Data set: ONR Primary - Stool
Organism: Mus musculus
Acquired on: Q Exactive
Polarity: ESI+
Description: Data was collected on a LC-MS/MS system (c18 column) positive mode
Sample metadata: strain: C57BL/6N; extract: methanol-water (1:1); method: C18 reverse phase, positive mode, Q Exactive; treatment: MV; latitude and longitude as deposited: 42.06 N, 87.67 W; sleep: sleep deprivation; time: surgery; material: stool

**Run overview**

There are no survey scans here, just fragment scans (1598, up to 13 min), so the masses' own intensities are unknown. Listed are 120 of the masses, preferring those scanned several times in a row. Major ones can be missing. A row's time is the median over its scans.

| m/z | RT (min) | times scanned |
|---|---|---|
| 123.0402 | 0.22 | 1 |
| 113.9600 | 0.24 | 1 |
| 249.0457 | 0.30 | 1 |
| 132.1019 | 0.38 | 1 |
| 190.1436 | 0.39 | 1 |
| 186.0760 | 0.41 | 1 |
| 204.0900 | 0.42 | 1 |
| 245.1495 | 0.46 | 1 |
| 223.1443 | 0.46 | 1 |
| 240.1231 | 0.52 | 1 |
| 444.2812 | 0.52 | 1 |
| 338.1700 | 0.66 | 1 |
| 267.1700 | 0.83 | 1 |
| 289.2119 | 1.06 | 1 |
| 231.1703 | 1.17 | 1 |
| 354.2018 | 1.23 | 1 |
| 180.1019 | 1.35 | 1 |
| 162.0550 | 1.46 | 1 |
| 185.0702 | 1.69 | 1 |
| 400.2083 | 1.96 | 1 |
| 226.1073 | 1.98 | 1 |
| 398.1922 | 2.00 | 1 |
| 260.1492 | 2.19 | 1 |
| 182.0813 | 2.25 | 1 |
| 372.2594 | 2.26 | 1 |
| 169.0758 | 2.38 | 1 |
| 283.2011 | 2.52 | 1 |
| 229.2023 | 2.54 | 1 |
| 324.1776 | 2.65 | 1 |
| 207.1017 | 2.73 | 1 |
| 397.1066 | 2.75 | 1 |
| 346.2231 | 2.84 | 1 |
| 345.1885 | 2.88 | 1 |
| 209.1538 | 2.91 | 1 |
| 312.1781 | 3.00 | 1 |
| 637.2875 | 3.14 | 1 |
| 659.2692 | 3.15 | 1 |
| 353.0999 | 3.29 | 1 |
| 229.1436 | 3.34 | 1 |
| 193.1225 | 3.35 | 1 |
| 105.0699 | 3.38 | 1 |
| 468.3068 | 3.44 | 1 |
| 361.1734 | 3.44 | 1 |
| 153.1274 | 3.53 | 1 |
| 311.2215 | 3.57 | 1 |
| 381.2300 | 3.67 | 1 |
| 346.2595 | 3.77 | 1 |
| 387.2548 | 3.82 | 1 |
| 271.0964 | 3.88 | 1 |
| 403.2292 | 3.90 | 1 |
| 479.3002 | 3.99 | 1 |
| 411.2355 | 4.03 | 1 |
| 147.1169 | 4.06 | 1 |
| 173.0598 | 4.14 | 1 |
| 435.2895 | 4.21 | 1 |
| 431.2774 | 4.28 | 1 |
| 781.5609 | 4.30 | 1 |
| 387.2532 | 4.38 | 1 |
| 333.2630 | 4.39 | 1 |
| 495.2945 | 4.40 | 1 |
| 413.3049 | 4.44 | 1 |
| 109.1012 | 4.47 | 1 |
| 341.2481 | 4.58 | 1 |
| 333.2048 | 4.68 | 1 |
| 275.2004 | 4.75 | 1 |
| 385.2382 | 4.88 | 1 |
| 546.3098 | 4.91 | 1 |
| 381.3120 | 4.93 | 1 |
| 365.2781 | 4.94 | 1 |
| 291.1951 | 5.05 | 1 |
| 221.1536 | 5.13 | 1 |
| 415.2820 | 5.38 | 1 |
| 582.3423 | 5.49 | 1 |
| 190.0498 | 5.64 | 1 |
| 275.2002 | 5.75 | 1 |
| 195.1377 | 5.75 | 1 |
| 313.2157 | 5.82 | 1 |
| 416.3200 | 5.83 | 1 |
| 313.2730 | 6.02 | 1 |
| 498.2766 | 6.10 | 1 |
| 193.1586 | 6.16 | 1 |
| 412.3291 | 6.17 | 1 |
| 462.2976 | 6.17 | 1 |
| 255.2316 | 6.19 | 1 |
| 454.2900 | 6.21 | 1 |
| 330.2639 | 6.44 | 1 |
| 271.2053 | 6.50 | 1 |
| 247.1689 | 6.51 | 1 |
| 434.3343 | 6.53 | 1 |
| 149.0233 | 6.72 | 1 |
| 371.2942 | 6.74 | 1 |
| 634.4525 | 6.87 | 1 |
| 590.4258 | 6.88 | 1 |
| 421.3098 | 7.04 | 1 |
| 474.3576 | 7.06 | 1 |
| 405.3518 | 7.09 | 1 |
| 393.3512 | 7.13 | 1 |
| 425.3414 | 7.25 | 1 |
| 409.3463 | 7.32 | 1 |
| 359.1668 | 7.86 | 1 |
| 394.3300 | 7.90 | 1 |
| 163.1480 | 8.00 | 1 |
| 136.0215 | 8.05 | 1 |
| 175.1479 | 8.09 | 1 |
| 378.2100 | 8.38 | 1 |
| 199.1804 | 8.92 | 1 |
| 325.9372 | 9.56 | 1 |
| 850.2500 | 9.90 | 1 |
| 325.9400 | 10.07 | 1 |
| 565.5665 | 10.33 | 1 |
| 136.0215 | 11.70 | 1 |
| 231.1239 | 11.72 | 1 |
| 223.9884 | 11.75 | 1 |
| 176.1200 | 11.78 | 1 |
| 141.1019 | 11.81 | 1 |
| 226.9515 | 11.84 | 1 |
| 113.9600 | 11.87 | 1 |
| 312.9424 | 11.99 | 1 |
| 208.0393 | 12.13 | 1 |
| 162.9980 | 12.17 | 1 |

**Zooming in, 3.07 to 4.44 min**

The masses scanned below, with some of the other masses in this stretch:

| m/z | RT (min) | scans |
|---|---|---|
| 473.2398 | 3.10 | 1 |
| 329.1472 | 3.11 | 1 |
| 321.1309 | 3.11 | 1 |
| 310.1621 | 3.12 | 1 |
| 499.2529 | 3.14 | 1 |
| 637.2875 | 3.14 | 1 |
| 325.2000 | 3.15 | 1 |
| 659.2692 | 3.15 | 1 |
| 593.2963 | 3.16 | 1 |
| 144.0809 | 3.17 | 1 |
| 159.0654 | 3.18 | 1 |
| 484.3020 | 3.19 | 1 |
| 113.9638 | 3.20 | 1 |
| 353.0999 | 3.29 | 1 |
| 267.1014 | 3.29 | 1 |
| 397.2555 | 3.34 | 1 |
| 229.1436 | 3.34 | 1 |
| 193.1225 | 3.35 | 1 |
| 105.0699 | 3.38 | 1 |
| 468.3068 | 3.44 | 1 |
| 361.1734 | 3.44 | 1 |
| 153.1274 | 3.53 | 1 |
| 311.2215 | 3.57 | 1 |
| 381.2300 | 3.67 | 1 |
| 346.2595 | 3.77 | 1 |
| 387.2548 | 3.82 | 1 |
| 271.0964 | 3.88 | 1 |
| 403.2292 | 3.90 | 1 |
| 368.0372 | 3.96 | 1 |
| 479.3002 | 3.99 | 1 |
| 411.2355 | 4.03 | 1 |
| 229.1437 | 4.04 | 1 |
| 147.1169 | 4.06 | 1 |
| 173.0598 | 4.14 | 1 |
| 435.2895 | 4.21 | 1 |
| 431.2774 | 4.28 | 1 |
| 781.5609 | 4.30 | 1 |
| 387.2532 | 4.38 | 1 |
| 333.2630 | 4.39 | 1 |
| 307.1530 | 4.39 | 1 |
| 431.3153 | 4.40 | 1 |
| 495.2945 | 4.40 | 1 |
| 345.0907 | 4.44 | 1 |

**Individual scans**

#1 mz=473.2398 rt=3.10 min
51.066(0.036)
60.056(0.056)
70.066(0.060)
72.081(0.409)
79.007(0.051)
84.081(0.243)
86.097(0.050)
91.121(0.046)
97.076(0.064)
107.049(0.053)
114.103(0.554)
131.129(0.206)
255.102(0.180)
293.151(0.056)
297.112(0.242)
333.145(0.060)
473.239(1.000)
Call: Ion C24H33N4O6+, likely [M+H]+ of C24H32N4O6; structure open. A better scan would help confirm this.
Peaks: 70.066 = C4H8N+; 72.081 = C4H10N+; 84.081 = C5H10N+; 86.097 = C5H12N+; 97.076 = C5H9N2+; 107.049 = C7H7O+; 114.103 = C5H12N3+; 131.129 = C5H15N4+; 255.102 = C16H15O3+; 293.151 = C18H19N3O+•; 297.112 = C18H17O4+ loss of C6H16N4O2; 333.145 = C17H21N2O5+ loss of C7H12N2O; 473.239 = C24H33N4O6+ (precursor)

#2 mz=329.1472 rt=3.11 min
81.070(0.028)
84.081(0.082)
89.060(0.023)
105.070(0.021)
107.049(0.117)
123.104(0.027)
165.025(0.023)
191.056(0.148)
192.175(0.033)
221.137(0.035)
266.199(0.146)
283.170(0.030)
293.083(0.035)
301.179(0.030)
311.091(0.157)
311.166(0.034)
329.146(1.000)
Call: Tentative composition C16H22N2NaO4+. This ion alone may not settle the call.

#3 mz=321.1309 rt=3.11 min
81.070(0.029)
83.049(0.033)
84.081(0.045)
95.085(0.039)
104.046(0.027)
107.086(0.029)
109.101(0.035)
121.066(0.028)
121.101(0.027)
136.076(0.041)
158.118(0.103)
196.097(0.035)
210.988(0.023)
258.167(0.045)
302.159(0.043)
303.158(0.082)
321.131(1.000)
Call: Small ions: 158.118 C8H16NO2+, 136.076 C8H10NO+, 121.101 C9H13+, 109.101 C8H13+, 107.086 C8H11+, 95.085 C7H11+, 84.081 C5H10N+, 83.049 C5H7O+, 81.070 C6H9+. Formula: undetermined. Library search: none.

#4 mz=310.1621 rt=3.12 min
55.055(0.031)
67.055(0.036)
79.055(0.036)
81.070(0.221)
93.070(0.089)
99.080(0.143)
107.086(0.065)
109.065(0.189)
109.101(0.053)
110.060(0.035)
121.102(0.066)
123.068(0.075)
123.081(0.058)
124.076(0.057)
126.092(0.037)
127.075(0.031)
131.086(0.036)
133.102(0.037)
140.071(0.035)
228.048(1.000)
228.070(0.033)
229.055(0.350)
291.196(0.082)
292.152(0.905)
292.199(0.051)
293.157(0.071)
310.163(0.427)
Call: Ion C14H25NNaO5+, likely [M+Na]+ of C14H25NO5; structure open. This ion alone may not settle the call.
Peaks: 81.070 = C6H9+; 93.070 = C7H9+; 99.080 = C6H11O+; 107.086 = C8H11+; 109.065 = C7H9O+; 109.101 = C8H13+; 121.102 = C9H13+ loss of C5H12NNaO5; 123.081 = C8H11O+ loss of C6H14NNaO4; 124.076 = C7H10NO+ loss of C7H15NaO4; 292.152 = C14H23NNaO4+ loss of H2O; 310.163 = C14H25NNaO5+ (precursor)

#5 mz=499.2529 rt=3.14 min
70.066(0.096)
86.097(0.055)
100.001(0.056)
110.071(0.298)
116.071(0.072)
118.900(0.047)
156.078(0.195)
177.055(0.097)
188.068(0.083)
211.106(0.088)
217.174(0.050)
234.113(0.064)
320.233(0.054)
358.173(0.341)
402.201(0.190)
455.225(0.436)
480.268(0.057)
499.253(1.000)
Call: Ion C24H36N4NaO6+, likely [M+Na]+ of C24H36N4O6; structure open.
Peaks: 70.066 = C4H8N+; 86.097 = C5H12N+; 110.071 = C5H8N3+; 116.071 = C5H10NO2+; 177.055 = C10H9O3+; 188.068 = C9H11NNaO2+; 211.106 = C8H16N2NaO3+; 234.113 = C13H16NO3+; 320.233 = C18H30N3O2+ loss of C6H6NNaO4; 358.173 = C17H25N3NaO4+ loss of C7H11NO2; 499.253 = C24H36N4NaO6+ (precursor)
Structure candidates for C24H36N4O6 [M+Na]+, most likely first: CCC(C)C(N)C(=O)NC(C(=O)NC(Cc1ccccc1)C(=O)N1CCCC1C(=O)O)C(C)O (in silico): 10%; CCC(C)C(NC(=O)C(N)C(C)O)C(=O)NC(Cc1ccccc1)C(=O)N1CCCC1C(=O)O (in silico): 4%; other: 86%

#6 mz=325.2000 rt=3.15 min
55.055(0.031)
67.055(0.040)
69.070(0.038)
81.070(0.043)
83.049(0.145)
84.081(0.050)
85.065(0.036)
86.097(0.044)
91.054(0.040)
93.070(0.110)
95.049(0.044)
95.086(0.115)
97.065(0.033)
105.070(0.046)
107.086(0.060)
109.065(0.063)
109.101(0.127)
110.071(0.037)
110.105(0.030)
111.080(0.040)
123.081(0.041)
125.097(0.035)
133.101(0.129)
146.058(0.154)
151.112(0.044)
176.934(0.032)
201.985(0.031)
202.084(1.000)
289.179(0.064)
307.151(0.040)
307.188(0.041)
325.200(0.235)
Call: Tentative composition C18H29O5+. This ion alone may not settle the call.
Peaks: 67.055 = C5H7+; 81.070 = C6H9+; 83.049 = C5H7O+; 91.054 = C7H7+; 93.070 = C7H9+; 95.049 = C6H7O+; 95.086 = C7H11+; 105.070 = C8H9+; 107.086 = C8H11+; 109.065 = C7H9O+; 109.101 = C8H13+; 111.080 = C7H11O+; 123.081 = C8H11O+; 133.101 = C10H13+ loss of C8H16O5; 151.112 = C10H15O+ loss of C8H14O4; 289.179 = C18H25O3+ loss of 2 H2O; 325.200 = C18H29O5+ (precursor)

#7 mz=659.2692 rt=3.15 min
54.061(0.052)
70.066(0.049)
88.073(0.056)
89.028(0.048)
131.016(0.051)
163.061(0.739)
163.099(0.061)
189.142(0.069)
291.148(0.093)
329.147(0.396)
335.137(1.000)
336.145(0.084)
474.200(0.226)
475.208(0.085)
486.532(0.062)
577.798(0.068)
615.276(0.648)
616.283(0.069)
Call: Tentative composition C33H40N4NaO9+. Likely class: Tetrapyrroles and derivatives.
Peaks: 70.066 = C4H8N+; 163.099 = C8H11N4+; 291.148 = C17H20N2NaO+; 335.137 = C18H20N2NaO3+; 336.145 = C17H22NO6+; 474.200 = C25H29N3NaO5+ loss of C8H11NO4

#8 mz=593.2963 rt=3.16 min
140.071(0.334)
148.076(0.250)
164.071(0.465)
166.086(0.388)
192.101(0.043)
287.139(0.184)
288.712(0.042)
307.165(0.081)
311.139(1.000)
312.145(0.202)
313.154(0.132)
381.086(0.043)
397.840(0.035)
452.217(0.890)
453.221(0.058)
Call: Ion C32H41N4O7+, likely [M+H]+ of C32H40N4O7; structure open. Likely class: Tetrapyrroles and derivatives.
Peaks: 140.071 = C7H10NO2+; 148.076 = C9H10NO+; 164.071 = C9H10NO2+; 166.086 = C9H12NO2+; 287.139 = C16H19N2O3+; 307.165 = C16H23N2O4+; 311.139 = C18H19N2O3+; 313.154 = C18H21N2O3+; 452.217 = C25H30N3O5+ loss of C7H11NO2

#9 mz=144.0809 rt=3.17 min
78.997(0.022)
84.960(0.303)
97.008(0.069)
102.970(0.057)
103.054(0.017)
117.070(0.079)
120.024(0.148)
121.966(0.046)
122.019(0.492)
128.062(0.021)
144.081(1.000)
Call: The ion is C10H10N+. This ion alone may not settle the call.

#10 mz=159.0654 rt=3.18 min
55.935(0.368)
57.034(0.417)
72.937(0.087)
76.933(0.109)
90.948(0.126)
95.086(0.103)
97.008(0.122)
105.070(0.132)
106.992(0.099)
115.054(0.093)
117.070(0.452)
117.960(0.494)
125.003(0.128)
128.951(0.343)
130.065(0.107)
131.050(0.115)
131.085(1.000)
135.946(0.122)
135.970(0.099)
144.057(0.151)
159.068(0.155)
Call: Tentative composition C7H11O4+. A better scan would help confirm this.

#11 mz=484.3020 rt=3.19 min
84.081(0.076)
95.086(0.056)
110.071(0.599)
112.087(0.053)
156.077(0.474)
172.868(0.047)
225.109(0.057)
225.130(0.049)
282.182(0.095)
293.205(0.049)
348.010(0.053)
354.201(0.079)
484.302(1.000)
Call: Small ions: 156.077 C6H10N3O2+, 110.071 C5H8N3+, 95.086 C7H11+, 84.081 C5H10N+. Formula: undetermined. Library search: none.

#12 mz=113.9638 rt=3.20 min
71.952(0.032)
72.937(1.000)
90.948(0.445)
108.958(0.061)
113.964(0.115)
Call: Reads as iron adduct ion (FeC2H4NO+).

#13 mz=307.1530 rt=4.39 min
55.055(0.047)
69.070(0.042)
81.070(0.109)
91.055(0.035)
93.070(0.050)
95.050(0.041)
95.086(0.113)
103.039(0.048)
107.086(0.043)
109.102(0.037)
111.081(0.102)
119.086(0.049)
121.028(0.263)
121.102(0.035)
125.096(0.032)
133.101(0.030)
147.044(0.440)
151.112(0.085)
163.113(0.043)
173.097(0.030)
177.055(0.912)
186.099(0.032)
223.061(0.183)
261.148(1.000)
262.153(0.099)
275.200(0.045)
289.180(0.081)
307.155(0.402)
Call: The ion is C17H23O5+. A better scan would help confirm this.
Peaks: 55.055 = C4H7+; 69.070 = C5H9+; 81.070 = C6H9+; 93.070 = C7H9+; 95.050 = C6H7O+; 95.086 = C7H11+; 103.039 = C4H7O3+; 107.086 = C8H11+; 111.081 = C7H11O+ loss of C10H12O4; 119.086 = C9H11+ loss of C8H12O5; 121.028 = C7H5O2+ loss of C10H18O3; 147.044 = C9H7O2+ loss of C8H16O3; 151.112 = C10H15O+ loss of C7H8O4; 177.055 = C10H9O3+ loss of C7H14O2; 223.061 = C11H11O5+ loss of C6H12; 261.148 = C16H21O3+ loss of CH2O2; 307.155 = C17H23O5+ (precursor)

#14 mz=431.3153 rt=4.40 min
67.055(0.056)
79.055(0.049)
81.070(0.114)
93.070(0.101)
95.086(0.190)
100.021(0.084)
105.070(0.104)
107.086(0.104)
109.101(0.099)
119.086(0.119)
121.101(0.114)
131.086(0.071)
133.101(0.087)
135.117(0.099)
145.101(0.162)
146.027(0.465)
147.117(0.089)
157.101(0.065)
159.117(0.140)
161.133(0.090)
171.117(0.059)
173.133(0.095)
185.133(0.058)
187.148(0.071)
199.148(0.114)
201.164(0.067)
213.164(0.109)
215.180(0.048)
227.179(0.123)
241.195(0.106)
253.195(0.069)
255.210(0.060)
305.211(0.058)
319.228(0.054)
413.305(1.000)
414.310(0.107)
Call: Likely CC(CCCC(CO)C(=O)O)C1CCC2C3C(O)CC4CC(O)CCC4(C)C3CC(O)C12C or a close isomer (C27H46O6, [M+H-2H2O]+). Likely class: Steroids and steroid derivatives.
Peaks: 67.055 = C5H7+; 79.055 = C6H7+; 81.070 = C6H9+; 93.070 = C7H9+; 95.086 = C7H11+; 105.070 = C8H9+; 107.086 = C8H11+; 109.101 = C8H13+; 119.086 = C9H11+; 121.101 = C9H13+; 131.086 = C10H11+; 133.101 = C10H13+; 135.117 = C10H15+; 145.101 = C11H13+; 147.117 = C11H15+; 157.101 = C12H13+; 159.117 = C12H15+; 161.133 = C12H17+; 171.117 = C13H15+; 173.133 = C13H17+; 185.133 = C14H17+; 187.148 = C14H19+; 199.148 = C15H19+; 201.164 = C15H21+; 213.164 = C16H21+; 215.180 = C16H23+; 227.179 = C17H23+; 241.195 = C18H25+ loss of C9H18O4; 253.195 = C19H25+ loss of C8H18O4; 255.210 = C19H27+ loss of C8H16O4; 305.211 = C19H29O3+ loss of C8H14O; 319.228 = C20H31O3+ loss of C7H12O; 413.305 = C27H41O3+ loss of H2O
Structure candidates for C27H46O6 [M+H-2H2O]+, most likely first: CC(CCCC(CO)C(=O)O)C1CCC2C3C(O)CC4CC(O)CCC4(C)C3CC(O)C12C: 32%; CC(CCC(O)C(C)C(=O)O)C1CCC2C3C(O)CC4CC(O)CCC4(C)C3CC(O)C12C: 7%; CC(CC(O)CC(C)C1CCC2C3C(O)CC4CC(O)CCC4(C)C3CC(O)C12C)C(=O)O: 4%; other: 57%

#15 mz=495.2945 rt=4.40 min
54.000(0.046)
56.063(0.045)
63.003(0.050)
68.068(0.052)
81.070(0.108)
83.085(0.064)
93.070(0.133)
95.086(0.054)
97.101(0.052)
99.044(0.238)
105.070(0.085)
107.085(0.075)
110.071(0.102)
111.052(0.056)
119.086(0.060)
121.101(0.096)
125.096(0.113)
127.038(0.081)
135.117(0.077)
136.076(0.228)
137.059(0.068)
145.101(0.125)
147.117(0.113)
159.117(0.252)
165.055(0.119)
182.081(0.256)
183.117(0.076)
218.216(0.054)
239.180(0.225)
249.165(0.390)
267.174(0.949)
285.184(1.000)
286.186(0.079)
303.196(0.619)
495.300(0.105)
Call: Ion C27H43O8+, likely [M+H]+ of C27H42O8; structure open. Likely class: Steroids and steroid derivatives. A better scan would help confirm this.
Peaks: 81.070 = C6H9+; 83.085 = C6H11+; 93.070 = C7H9+; 95.086 = C7H11+; 97.101 = C7H13+; 99.044 = C5H7O2+; 105.070 = C8H9+; 107.085 = C8H11+; 119.086 = C9H11+; 121.101 = C9H13+; 125.096 = C8H13O+; 127.038 = C6H7O3+; 135.117 = C10H15+; 137.059 = C8H9O2+; 145.101 = C11H13+; 147.117 = C11H15+; 159.117 = C12H15+; 165.055 = C9H9O3+; 183.117 = C14H15+; 239.180 = C18H23+; 249.165 = C19H21+; 267.174 = C19H23O+; 285.184 = C19H25O2+; 303.196 = C19H27O3+ loss of C8H16O5; 495.300 = C27H43O8+ (precursor)

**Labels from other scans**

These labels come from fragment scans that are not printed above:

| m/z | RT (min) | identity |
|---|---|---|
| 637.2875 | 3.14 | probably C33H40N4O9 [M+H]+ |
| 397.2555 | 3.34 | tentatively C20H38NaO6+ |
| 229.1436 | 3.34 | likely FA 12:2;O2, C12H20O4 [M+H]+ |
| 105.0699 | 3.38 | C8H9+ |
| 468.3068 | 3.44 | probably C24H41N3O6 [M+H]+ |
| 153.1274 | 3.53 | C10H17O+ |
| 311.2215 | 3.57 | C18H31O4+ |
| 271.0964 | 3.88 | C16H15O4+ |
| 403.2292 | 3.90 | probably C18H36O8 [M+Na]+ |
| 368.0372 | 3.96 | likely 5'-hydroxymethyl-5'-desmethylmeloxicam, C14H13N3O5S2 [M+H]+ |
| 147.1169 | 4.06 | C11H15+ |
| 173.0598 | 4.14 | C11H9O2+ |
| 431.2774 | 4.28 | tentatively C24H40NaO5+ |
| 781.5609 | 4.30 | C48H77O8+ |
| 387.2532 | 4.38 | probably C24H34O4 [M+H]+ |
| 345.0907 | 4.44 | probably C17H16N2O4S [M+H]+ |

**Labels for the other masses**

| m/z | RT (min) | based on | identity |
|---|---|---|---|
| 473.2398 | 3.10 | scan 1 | probably C24H32N4O6 [M+H]+ |
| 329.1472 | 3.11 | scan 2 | tentatively C16H22N2NaO4+ |
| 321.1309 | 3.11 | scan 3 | unknown |
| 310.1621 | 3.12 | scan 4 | probably C14H25NO5 [M+Na]+ |
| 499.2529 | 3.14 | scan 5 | probably C24H36N4O6 [M+Na]+ |
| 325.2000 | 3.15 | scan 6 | tentatively C18H29O5+ |
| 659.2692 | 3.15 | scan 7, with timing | probably [M+Na]+ of the molecule that gives 637.2875 (C33H40N4O9) |
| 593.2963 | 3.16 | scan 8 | probably C32H40N4O7 [M+H]+ |
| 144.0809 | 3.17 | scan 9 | probably C10H10N+ |
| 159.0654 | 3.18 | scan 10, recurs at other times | tentatively C7H11O4+ (perhaps background, or a peak's tail) |
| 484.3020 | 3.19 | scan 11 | unknown |
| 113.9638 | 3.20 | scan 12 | probably an iron adduct ion |
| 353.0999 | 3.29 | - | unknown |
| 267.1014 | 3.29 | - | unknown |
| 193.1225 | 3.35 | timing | probably [M+H-2H2O]+ of the molecule that gives 229.1436 (likely FA 12:2;O2) |
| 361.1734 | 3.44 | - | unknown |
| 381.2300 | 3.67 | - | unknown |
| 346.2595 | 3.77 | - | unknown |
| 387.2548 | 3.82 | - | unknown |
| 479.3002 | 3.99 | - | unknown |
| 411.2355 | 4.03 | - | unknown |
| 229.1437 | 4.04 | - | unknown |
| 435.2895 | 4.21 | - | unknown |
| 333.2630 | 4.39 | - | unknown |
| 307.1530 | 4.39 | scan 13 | probably C17H23O5+ |
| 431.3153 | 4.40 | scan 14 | likely CC(CCCC(CO)C(=O)O)C1CCC2C3C(O)CC4CC(O)CCC4(C)C3CC(O)C12C or an isomer, C27H46O6 [M+H-2H2O]+ |
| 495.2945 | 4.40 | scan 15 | probably C27H42O8 [M+H]+ |

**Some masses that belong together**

- At 3.14 min, 2 masses probably come from one molecule, C33H40N4O9: 637.2875 [M+H]+ and 659.2692 [M+Na]+.
- At 3.34 min, 2 masses probably come from one molecule, likely FA 12:2;O2 (C12H20O4): 229.1436 [M+H]+ and 193.1225 [M+H-2H2O]+.